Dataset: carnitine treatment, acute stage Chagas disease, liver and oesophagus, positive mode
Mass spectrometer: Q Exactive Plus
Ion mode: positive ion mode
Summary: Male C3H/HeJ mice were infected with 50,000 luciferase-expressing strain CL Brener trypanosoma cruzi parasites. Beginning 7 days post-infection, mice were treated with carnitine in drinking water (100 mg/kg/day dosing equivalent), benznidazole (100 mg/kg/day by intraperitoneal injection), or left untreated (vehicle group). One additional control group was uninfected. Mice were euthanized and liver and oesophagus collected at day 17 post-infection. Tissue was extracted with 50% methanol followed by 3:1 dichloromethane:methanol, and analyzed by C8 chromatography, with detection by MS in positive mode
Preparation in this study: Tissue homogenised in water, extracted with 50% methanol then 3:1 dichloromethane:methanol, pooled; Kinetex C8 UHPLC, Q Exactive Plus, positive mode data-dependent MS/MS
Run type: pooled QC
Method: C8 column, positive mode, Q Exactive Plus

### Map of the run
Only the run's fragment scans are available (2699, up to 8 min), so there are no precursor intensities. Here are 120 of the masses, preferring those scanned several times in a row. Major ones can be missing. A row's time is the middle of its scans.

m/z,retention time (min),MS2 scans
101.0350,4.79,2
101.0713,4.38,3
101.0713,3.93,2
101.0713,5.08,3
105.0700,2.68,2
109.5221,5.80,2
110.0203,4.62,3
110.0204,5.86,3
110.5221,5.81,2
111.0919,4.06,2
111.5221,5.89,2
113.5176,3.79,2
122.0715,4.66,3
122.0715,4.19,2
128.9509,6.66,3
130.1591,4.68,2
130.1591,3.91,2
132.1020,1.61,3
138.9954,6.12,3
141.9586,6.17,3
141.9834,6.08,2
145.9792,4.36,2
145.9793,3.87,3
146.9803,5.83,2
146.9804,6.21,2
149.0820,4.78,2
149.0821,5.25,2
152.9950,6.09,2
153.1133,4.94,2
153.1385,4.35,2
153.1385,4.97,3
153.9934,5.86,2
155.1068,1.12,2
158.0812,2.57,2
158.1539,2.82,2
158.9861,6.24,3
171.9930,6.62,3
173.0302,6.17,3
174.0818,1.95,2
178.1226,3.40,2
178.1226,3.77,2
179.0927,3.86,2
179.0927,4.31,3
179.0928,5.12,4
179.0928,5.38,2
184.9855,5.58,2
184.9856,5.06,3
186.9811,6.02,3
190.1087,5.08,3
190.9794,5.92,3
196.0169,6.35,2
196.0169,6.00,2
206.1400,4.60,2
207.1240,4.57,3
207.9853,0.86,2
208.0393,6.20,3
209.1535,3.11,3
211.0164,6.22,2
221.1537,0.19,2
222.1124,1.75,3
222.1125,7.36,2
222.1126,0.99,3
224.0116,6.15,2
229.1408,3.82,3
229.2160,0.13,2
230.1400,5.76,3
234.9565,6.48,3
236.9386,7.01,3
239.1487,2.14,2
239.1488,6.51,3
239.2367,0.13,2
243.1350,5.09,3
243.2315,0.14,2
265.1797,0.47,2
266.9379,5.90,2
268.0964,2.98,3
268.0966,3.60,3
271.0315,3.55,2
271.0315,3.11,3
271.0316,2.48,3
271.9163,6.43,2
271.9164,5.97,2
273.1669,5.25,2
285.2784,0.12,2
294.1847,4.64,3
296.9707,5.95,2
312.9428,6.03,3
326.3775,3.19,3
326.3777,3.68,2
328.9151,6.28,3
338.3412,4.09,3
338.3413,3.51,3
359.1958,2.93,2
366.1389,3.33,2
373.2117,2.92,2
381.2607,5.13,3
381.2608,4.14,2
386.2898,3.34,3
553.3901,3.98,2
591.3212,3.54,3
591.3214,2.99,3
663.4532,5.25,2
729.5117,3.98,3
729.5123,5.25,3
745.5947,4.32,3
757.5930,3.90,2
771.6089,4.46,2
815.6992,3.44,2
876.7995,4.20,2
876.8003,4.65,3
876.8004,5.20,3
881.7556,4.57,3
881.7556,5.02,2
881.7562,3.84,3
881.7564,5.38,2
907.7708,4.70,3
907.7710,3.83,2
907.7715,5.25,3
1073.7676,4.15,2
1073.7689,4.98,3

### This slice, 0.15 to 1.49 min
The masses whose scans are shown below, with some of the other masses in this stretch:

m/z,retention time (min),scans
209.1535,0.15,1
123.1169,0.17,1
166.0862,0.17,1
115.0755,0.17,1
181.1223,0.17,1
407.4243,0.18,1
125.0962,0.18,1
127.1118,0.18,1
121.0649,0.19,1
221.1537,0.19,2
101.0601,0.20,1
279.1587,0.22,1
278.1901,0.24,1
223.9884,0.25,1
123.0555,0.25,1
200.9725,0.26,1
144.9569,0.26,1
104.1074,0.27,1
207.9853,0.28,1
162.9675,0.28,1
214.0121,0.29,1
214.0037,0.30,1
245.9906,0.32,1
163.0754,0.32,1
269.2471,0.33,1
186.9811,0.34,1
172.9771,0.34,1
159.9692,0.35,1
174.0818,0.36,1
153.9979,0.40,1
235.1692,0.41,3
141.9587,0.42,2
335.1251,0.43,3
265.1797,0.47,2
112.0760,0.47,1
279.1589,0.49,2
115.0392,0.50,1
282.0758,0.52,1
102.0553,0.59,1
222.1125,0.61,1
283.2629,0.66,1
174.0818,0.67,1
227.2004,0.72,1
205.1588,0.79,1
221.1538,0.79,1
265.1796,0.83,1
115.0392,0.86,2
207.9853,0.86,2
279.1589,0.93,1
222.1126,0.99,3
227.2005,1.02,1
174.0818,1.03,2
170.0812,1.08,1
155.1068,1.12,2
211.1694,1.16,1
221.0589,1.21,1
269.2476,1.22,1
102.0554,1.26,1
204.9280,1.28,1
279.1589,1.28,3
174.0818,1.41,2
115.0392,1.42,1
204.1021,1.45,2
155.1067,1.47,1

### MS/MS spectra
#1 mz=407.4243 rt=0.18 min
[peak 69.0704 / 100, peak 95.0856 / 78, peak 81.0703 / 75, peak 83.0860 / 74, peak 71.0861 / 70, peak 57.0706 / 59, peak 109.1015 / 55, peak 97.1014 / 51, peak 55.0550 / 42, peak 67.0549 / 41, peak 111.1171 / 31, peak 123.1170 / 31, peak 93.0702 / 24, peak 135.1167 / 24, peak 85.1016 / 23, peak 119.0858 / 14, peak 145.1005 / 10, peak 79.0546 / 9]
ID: The ion is C28H55O+.
Chance of each structure for C28H54O [M+H]+:
  9% octacosa-19,22-dien-10-ol, CCCCCC=CCC=CCCCCCCCCC(O)CCCCCCCCC
  5% octacosa-19,22-dien-11-ol, CCCCCC=CCC=CCCCCCCCC(O)CCCCCCCCCC
  3% CCCCCCCCC=CCCCCCCCCCCCCCCCCC(C)=O (in silico)
  83% not listed
Annotated peaks:
  135.1167 = C10H15+
  123.1170 = C9H15+
  111.1171 = C8H15+
  109.1015 = C8H13+
  97.1014 = C7H13+
  95.0856 = C7H11+
  93.0702 = C7H9+
  85.1016 = C6H13+
  83.0860 = C6H11+
  81.0703 = C6H9+
  79.0546 = C6H7+
  71.0861 = C5H11+
  69.0704 = C5H9+
  67.0549 = C5H7+
  57.0706 = C4H9+
  55.0550 = C4H7+

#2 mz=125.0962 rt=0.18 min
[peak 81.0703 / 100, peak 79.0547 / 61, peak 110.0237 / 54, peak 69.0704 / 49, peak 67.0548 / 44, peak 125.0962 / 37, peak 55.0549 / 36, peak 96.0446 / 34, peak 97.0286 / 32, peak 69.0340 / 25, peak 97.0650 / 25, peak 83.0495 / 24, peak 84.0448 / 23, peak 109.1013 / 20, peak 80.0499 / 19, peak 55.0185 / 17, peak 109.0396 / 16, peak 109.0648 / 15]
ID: C8H13O+; most likely C8H12O as [M+H]+. No structure assigned.
Annotated peaks:
  125.0962 = C8H13O+ precursor
  109.0648 = C7H9O+ (CH4 lost)
  97.0650 = C6H9O+ (C2H4 lost)
  83.0495 = C5H7O+ (C3H6 lost)
  81.0703 = C6H9+ (C2H4O lost)
  79.0547 = C6H7+ (C2H6O lost)
  69.0704 = C5H9+ (C3H4O lost)
  69.0340 = C4H5O+ (C4H8 lost)
  67.0548 = C5H7+ (C3H6O lost)
  55.0549 = C4H7+ (C4H6O lost)
  55.0185 = C3H3O+ (C5H10 lost)

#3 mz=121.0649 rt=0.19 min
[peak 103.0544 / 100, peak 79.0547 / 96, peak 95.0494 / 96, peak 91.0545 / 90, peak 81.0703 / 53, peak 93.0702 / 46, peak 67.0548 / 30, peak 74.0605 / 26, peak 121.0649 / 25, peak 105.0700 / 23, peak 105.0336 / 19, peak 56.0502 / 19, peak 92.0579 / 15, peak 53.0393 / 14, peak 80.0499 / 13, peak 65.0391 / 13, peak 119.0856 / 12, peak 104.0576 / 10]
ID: The ion is C8H9O+.
Annotated peaks:
  121.0649 = C8H9O+ precursor
  105.0336 = C7H5O+ (CH4 lost)
  103.0544 = C8H7+ (H2O lost)
  95.0494 = C6H7O+ (C2H2 lost)
  93.0702 = C7H9+ (CO lost)
  91.0545 = C7H7+ (CH2O lost)
  79.0547 = C6H7+ (C2H2O lost)
  67.0548 = C5H7+ (C3H2O lost)
  65.0391 = C5H5+ (C3H4O lost)
  53.0393 = C4H5+ (C4H4O lost)

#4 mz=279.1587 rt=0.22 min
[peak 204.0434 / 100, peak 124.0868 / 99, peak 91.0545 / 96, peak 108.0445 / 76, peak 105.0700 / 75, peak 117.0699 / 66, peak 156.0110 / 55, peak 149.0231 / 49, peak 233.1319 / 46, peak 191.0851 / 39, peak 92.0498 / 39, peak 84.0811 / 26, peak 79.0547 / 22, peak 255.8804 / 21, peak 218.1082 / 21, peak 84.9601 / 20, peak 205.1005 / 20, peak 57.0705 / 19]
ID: Small ions: 124.0868 C6H10N3+, 117.0699 C9H9+, 105.0700 C8H9+, 92.0498 C6H6N+, 91.0545 C7H7+, 84.0811 C5H10N+, 79.0547 C6H7+, 57.0705 C4H9+. Commonly read as 91.0545 (benzyl or tropylium), 84.0811 (lysine or pipecolate immonium), though other structures fit.

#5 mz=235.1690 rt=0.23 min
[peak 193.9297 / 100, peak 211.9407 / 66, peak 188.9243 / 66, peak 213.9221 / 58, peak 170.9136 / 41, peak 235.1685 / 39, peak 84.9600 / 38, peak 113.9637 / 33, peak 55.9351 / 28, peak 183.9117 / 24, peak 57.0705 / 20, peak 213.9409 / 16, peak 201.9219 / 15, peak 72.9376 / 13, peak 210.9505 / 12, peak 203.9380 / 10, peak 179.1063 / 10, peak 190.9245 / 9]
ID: The ion is C15H23O2+. This scan alone may not settle the call. Some main peaks are unassigned, so the spectrum may be mixed.

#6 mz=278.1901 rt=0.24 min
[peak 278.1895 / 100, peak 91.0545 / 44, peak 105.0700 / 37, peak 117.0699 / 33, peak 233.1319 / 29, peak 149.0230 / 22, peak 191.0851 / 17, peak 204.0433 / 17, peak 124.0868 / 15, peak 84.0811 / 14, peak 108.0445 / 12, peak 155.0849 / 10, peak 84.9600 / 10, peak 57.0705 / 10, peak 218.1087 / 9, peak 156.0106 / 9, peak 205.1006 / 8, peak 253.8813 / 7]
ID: The ion is C20H24N+. Likely class: Dibenzocycloheptenes.
Annotated peaks:
  278.1895 = C20H24N+ precursor
  233.1319 = C18H17+ (C2H7N lost)
  218.1087 = C17H14+•
  205.1006 = C16H13+ (C4H11N lost)
  191.0851 = C15H11+ (C5H13N lost)
  155.0849 = C12H11+
  117.0699 = C9H9+
  105.0700 = C8H9+
  91.0545 = C7H7+
  84.0811 = C5H10N+
  57.0705 = C4H9+

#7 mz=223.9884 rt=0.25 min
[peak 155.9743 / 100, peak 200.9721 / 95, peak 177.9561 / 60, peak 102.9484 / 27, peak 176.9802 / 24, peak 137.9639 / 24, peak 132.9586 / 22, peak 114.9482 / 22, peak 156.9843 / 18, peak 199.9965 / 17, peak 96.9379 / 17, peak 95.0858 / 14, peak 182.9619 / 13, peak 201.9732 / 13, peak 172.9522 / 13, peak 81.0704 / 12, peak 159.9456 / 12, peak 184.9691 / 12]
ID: Likely inorganic or metal-containing ion.

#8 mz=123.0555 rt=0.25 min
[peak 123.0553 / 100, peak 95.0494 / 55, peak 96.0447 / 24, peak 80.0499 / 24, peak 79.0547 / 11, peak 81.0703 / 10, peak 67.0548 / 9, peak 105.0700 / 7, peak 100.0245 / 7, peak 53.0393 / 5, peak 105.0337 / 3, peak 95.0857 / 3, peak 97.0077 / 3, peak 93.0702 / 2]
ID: The ion is C6H7N2O+.

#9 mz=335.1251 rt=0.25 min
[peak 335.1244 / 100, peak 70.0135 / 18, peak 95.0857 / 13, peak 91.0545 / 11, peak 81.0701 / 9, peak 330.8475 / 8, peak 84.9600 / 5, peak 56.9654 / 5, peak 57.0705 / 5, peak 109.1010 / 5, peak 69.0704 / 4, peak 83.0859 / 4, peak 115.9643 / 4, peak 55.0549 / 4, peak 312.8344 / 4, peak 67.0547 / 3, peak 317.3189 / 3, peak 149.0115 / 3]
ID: Ion formula probably C19H20NaO4+. This scan alone may not settle the call.

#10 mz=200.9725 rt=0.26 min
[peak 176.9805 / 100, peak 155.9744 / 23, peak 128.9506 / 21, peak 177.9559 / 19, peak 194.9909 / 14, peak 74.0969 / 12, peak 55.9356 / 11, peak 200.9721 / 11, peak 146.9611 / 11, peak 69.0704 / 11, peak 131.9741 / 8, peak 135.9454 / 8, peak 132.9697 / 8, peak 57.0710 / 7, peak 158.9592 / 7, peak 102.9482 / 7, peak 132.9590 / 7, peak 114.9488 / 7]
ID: Likely inorganic or metal-containing ion.

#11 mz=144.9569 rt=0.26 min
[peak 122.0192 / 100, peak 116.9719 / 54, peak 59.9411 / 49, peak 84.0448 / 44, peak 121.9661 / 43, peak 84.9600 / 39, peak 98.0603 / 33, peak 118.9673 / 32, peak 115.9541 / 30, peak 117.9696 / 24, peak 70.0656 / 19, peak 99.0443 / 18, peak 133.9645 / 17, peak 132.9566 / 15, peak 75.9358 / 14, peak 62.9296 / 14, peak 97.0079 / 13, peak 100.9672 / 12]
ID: Likely inorganic or metal-containing ion.

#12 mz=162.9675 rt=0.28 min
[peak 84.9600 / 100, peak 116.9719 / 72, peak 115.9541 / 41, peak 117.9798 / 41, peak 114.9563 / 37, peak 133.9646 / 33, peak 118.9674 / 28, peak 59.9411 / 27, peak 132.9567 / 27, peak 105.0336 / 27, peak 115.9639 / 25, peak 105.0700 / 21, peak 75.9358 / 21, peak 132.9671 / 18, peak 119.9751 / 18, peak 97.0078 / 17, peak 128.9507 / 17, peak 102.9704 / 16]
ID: Likely inorganic or metal-containing ion.

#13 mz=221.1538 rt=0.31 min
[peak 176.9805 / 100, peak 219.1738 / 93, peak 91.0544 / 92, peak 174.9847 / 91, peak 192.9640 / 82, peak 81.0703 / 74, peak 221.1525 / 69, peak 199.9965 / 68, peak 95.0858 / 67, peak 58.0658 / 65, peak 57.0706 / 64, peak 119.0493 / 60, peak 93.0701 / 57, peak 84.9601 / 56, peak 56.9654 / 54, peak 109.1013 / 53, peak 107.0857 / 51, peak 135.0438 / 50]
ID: Ion formula probably C14H21O2+.
Annotated peaks:
  221.1525 = C14H21O2+ precursor
  135.0438 = C8H7O2+ (C6H14 lost)
  119.0493 = C8H7O+
  109.1013 = C8H13+
  107.0857 = C8H11+
  95.0858 = C7H11+
  93.0701 = C7H9+
  91.0544 = C7H7+
  81.0703 = C6H9+
  57.0706 = C4H9+

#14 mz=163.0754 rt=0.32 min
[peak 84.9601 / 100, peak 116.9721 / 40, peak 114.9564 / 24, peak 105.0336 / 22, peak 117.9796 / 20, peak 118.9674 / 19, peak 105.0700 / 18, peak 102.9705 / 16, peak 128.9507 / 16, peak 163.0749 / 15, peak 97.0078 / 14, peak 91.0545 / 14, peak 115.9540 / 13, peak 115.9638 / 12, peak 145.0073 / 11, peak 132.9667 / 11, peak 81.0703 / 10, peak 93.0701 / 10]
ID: Ion formula probably C10H11O2+. Some main peaks are unassigned, so the spectrum may be mixed.

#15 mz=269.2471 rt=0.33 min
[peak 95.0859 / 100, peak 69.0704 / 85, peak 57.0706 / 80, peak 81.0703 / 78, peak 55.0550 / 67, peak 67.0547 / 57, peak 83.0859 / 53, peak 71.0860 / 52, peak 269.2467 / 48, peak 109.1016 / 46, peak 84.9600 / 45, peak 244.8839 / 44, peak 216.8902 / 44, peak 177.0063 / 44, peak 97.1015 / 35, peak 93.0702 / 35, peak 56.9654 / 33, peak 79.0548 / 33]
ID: C17H33O2+; most likely C17H32O2 as [M+H]+. No structure assigned.
Annotated peaks:
  269.2467 = C17H33O2+ precursor
  109.1016 = C8H13+
  97.1015 = C7H13+
  95.0859 = C7H11+
  93.0702 = C7H9+
  83.0859 = C6H11+
  81.0703 = C6H9+
  79.0548 = C6H7+
  71.0860 = C5H11+
  69.0704 = C5H9+
  67.0547 = C5H7+
  57.0706 = C4H9+
  55.0550 = C4H7+

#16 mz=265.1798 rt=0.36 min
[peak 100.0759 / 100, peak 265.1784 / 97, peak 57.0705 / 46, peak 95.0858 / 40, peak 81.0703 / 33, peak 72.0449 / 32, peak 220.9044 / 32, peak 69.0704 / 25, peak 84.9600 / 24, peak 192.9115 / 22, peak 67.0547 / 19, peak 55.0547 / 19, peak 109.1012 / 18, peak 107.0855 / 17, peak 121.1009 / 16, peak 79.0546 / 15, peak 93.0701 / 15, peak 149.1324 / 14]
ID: Ion formula probably C16H25O3+. The call may need more than this one scan.
Annotated peaks:
  265.1784 = C16H25O3+ precursor
  149.1324 = C11H17+
  121.1009 = C9H13+
  109.1012 = C8H13+
  107.0855 = C8H11+
  95.0858 = C7H11+
  93.0701 = C7H9+
  81.0703 = C6H9+
  79.0546 = C6H7+
  69.0704 = C5H9+
  67.0547 = C5H7+
  57.0705 = C4H9+
  55.0547 = C4H7+

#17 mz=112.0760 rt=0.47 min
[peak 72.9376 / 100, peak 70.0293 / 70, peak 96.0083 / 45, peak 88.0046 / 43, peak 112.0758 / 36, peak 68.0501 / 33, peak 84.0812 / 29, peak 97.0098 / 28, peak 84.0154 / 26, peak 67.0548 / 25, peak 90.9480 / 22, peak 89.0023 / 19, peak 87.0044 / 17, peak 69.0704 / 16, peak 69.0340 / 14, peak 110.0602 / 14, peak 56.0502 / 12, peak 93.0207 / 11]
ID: Ion formula probably C6H10NO+. This ion alone may not settle the call.

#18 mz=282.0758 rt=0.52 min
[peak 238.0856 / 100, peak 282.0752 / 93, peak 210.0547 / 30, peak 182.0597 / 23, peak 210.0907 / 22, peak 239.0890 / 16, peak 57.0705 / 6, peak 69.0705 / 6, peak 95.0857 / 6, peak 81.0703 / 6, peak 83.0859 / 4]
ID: Ion formula probably C16H12NO4+.
Annotated peaks:
  282.0752 = C16H12NO4+ precursor
  238.0856 = C15H12NO2+ (CO2 lost)
  210.0907 = C14H12NO+ (C2O3 lost)
  210.0547 = C13H8NO2+ (C3H4O2 lost)
  182.0597 = C12H8NO+

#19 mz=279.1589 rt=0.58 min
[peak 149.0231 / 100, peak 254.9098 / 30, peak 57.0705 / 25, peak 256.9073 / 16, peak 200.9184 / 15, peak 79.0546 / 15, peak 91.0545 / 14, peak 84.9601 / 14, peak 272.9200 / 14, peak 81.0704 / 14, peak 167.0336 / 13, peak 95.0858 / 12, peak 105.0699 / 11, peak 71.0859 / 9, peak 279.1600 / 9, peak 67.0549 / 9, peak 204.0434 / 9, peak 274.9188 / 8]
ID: The ion is C16H23O4+.
Chance of each structure for C16H22O4 [M+H]+:
  7% Octyl hydrogen phthalate, CCCCCCCCOC(=O)c1ccccc1C(=O)O
  5% Diisobutyl phthalate, CC(C)COC(=O)c1ccccc1C(=O)OCC(C)C
  3% MEHP, CCCCC(CC)COC(=O)c1ccccc1C(=O)O
  3% Dibutyl phthalate, CCCCOC(=O)c1ccccc1C(=O)OCCCC
  82% not listed
Annotated peaks:
  279.1600 = C16H23O4+ precursor
  167.0336 = C8H7O4+
  149.0231 = C8H5O3+
  105.0699 = C8H9+
  95.0858 = C7H11+
  91.0545 = C7H7+
  81.0704 = C6H9+
  79.0546 = C6H7+
  71.0859 = C5H11+
  67.0549 = C5H7+
  57.0705 = C4H9+

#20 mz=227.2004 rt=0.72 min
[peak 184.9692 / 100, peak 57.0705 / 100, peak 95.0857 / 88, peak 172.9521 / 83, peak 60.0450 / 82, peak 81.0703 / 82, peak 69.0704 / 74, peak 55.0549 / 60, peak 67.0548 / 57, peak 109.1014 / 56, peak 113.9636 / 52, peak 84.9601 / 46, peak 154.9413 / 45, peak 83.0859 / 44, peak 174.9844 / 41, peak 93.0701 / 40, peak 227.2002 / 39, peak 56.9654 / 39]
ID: C14H27O2+; most likely C14H26O2 as [M+H]+. No structure assigned.
Annotated peaks:
  227.2002 = C14H27O2+ precursor
  109.1014 = C8H13+
  95.0857 = C7H11+
  93.0701 = C7H9+
  83.0859 = C6H11+
  81.0703 = C6H9+
  69.0704 = C5H9+
  67.0548 = C5H7+
  57.0705 = C4H9+
  55.0549 = C4H7+

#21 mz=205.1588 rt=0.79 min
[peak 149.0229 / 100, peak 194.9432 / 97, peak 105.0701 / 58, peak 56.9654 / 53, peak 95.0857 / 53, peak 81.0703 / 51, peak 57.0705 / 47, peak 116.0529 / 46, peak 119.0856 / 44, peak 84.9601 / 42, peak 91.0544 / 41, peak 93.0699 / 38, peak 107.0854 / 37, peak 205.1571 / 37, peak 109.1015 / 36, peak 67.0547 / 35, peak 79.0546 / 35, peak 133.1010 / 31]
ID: C14H21O+; most likely C14H20O as [M+H]+. No structure assigned.
Annotated peaks:
  205.1571 = C14H21O+ precursor
  133.1010 = C10H13+ (C4H8O lost)
  119.0856 = C9H11+ (C5H10O lost)
  109.1015 = C8H13+ (C6H8O lost)
  107.0854 = C8H11+ (C6H10O lost)
  105.0701 = C8H9+
  95.0857 = C7H11+
  93.0699 = C7H9+
  91.0544 = C7H7+
  81.0703 = C6H9+
  79.0546 = C6H7+
  67.0547 = C5H7+
  57.0705 = C4H9+

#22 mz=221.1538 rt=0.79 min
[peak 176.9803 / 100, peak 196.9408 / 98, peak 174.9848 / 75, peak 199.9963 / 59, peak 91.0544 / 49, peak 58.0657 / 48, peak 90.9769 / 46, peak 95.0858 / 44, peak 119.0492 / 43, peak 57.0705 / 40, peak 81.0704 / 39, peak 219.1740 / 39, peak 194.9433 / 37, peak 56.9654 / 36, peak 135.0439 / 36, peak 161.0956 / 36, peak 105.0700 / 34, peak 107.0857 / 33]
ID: Ion formula probably C14H21O2+.

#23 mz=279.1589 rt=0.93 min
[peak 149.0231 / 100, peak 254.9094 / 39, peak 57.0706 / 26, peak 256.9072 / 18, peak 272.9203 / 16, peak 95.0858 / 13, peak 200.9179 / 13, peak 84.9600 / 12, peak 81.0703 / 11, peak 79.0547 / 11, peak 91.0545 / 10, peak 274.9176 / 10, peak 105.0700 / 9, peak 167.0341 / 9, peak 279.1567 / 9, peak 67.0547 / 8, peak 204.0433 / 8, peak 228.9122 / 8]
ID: The ion is C16H23O4+.
Chance of each structure for C16H22O4 [M+H]+:
  7% Octyl hydrogen phthalate, CCCCCCCCOC(=O)c1ccccc1C(=O)O
  3% Diisobutyl phthalate, CC(C)COC(=O)c1ccccc1C(=O)OCC(C)C
  90% not listed
Annotated peaks:
  279.1567 = C16H23O4+ precursor
  167.0341 = C8H7O4+
  149.0231 = C8H5O3+
  105.0700 = C8H9+
  95.0858 = C7H11+
  91.0545 = C7H7+
  81.0703 = C6H9+
  79.0547 = C6H7+
  67.0547 = C5H7+
  57.0706 = C4H9+

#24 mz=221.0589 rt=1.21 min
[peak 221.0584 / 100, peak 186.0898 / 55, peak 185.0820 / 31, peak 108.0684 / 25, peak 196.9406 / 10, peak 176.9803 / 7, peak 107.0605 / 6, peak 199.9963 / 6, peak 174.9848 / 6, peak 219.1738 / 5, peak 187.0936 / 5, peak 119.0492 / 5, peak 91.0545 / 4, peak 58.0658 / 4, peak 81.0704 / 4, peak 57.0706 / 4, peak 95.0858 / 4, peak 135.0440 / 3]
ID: Ion formula probably C10H10ClN4+.
Annotated peaks:
  221.0584 = C10H10ClN4+ precursor
  186.0898 = C10H10N4+•
  185.0820 = C10H9N4+ (HCl lost)
  108.0684 = C6H8N2+•
  107.0605 = C6H7N2+
  91.0545 = C7H7+
  81.0704 = C6H9+

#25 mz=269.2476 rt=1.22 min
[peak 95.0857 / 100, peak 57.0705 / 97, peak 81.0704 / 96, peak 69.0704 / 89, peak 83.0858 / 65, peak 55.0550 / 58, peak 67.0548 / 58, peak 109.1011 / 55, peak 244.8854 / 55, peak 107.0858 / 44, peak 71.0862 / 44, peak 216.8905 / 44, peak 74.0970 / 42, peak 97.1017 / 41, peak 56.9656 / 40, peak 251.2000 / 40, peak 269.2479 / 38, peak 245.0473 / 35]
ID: C17H33O2+; most likely C17H32O2 as [M+H]+. No structure assigned.
Annotated peaks:
  269.2479 = C17H33O2+ precursor
  109.1011 = C8H13+
  107.0858 = C8H11+
  97.1017 = C7H13+
  95.0857 = C7H11+
  83.0858 = C6H11+
  81.0704 = C6H9+
  71.0862 = C5H11+
  69.0704 = C5H9+
  67.0548 = C5H7+
  57.0705 = C4H9+
  55.0550 = C4H7+

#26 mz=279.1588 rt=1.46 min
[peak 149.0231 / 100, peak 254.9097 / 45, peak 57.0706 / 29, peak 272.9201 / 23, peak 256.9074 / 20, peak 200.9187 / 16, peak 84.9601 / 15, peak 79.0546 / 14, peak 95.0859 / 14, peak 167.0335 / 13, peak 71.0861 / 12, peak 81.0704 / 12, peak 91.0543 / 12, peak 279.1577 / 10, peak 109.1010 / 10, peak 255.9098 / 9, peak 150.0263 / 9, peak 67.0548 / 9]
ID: The ion is C16H23O4+.
Chance of each structure for C16H22O4 [M+H]+:
  7% Octyl hydrogen phthalate, CCCCCCCCOC(=O)c1ccccc1C(=O)O
  5% MEHP, CCCCC(CC)COC(=O)c1ccccc1C(=O)O
  4% 1-O-butyl 2-O-tert-butyl benzene-1,2-dicarboxylate, CCCCOC(=O)c1ccccc1C(=O)OC(C)(C)C
  84% not listed
Annotated peaks:
  279.1577 = C16H23O4+ precursor
  167.0335 = C8H7O4+
  149.0231 = C8H5O3+
  109.1010 = C8H13+
  95.0859 = C7H11+
  91.0543 = C7H7+
  81.0704 = C6H9+
  79.0546 = C6H7+
  71.0861 = C5H11+
  67.0548 = C5H7+
  57.0706 = C4H9+

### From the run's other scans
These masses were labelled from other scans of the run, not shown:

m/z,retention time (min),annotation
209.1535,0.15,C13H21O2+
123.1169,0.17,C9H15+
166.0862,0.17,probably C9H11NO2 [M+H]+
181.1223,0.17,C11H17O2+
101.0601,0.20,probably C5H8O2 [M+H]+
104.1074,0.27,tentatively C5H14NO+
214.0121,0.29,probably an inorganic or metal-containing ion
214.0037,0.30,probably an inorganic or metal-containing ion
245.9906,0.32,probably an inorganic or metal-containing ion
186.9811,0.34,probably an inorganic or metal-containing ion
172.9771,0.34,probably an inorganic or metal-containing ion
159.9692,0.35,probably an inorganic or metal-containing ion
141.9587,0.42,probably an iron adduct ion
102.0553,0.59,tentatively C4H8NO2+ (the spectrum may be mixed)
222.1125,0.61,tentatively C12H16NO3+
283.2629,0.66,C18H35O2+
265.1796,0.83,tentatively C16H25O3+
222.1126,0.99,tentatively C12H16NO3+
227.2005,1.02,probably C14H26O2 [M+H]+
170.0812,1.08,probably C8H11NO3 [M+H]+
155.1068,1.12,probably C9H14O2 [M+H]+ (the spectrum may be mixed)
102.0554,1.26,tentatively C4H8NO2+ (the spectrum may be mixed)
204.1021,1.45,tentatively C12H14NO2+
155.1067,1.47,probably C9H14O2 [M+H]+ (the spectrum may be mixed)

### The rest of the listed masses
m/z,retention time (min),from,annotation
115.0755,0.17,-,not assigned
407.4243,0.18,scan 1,C28H55O+
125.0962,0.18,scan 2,probably C8H12O [M+H]+
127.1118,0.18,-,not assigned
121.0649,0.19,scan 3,C8H9O+
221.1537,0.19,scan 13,tentatively C14H21O2+
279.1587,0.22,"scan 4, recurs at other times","not assigned (perhaps background, or a peak's tail)"
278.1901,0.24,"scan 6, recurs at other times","C20H24N+ (perhaps background, or a peak's tail)"
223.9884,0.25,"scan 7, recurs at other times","probably an inorganic or metal-containing ion (perhaps background, or a peak's tail)"
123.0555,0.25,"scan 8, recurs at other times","probably C6H7N2O+ (perhaps background, or a peak's tail)"
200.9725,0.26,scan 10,probably an inorganic or metal-containing ion
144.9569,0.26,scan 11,probably an inorganic or metal-containing ion
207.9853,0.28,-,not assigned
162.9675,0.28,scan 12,probably an inorganic or metal-containing ion
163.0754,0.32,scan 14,tentatively C10H11O2+ (the spectrum may be mixed)
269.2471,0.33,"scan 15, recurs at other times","probably C17H32O2 [M+H]+ (perhaps background, or a peak's tail)"
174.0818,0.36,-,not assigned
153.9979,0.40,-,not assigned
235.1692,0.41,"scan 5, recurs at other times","probably C15H23O2+ (the spectrum may be mixed) (perhaps background, or a peak's tail)"
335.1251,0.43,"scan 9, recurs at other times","tentatively C19H20NaO4+ (perhaps background, or a peak's tail)"
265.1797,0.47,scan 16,tentatively C16H25O3+
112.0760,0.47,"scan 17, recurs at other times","tentatively C6H10NO+ (perhaps background, or a peak's tail)"
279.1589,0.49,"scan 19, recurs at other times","C16H23O4+ (perhaps background, or a peak's tail)"
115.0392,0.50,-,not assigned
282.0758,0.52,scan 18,tentatively C16H12NO4+
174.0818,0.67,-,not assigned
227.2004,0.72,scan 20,probably C14H26O2 [M+H]+
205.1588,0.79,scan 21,probably C14H20O [M+H]+
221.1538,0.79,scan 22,tentatively C14H21O2+
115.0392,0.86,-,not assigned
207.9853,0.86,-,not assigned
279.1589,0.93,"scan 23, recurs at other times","C16H23O4+ (perhaps background, or a peak's tail)"
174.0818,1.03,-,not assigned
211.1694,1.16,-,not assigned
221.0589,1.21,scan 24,tentatively C10H10ClN4+
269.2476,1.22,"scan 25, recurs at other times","probably C17H32O2 [M+H]+ (perhaps background, or a peak's tail)"
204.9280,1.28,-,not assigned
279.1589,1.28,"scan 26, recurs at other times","C16H23O4+ (perhaps background, or a peak's tail)"
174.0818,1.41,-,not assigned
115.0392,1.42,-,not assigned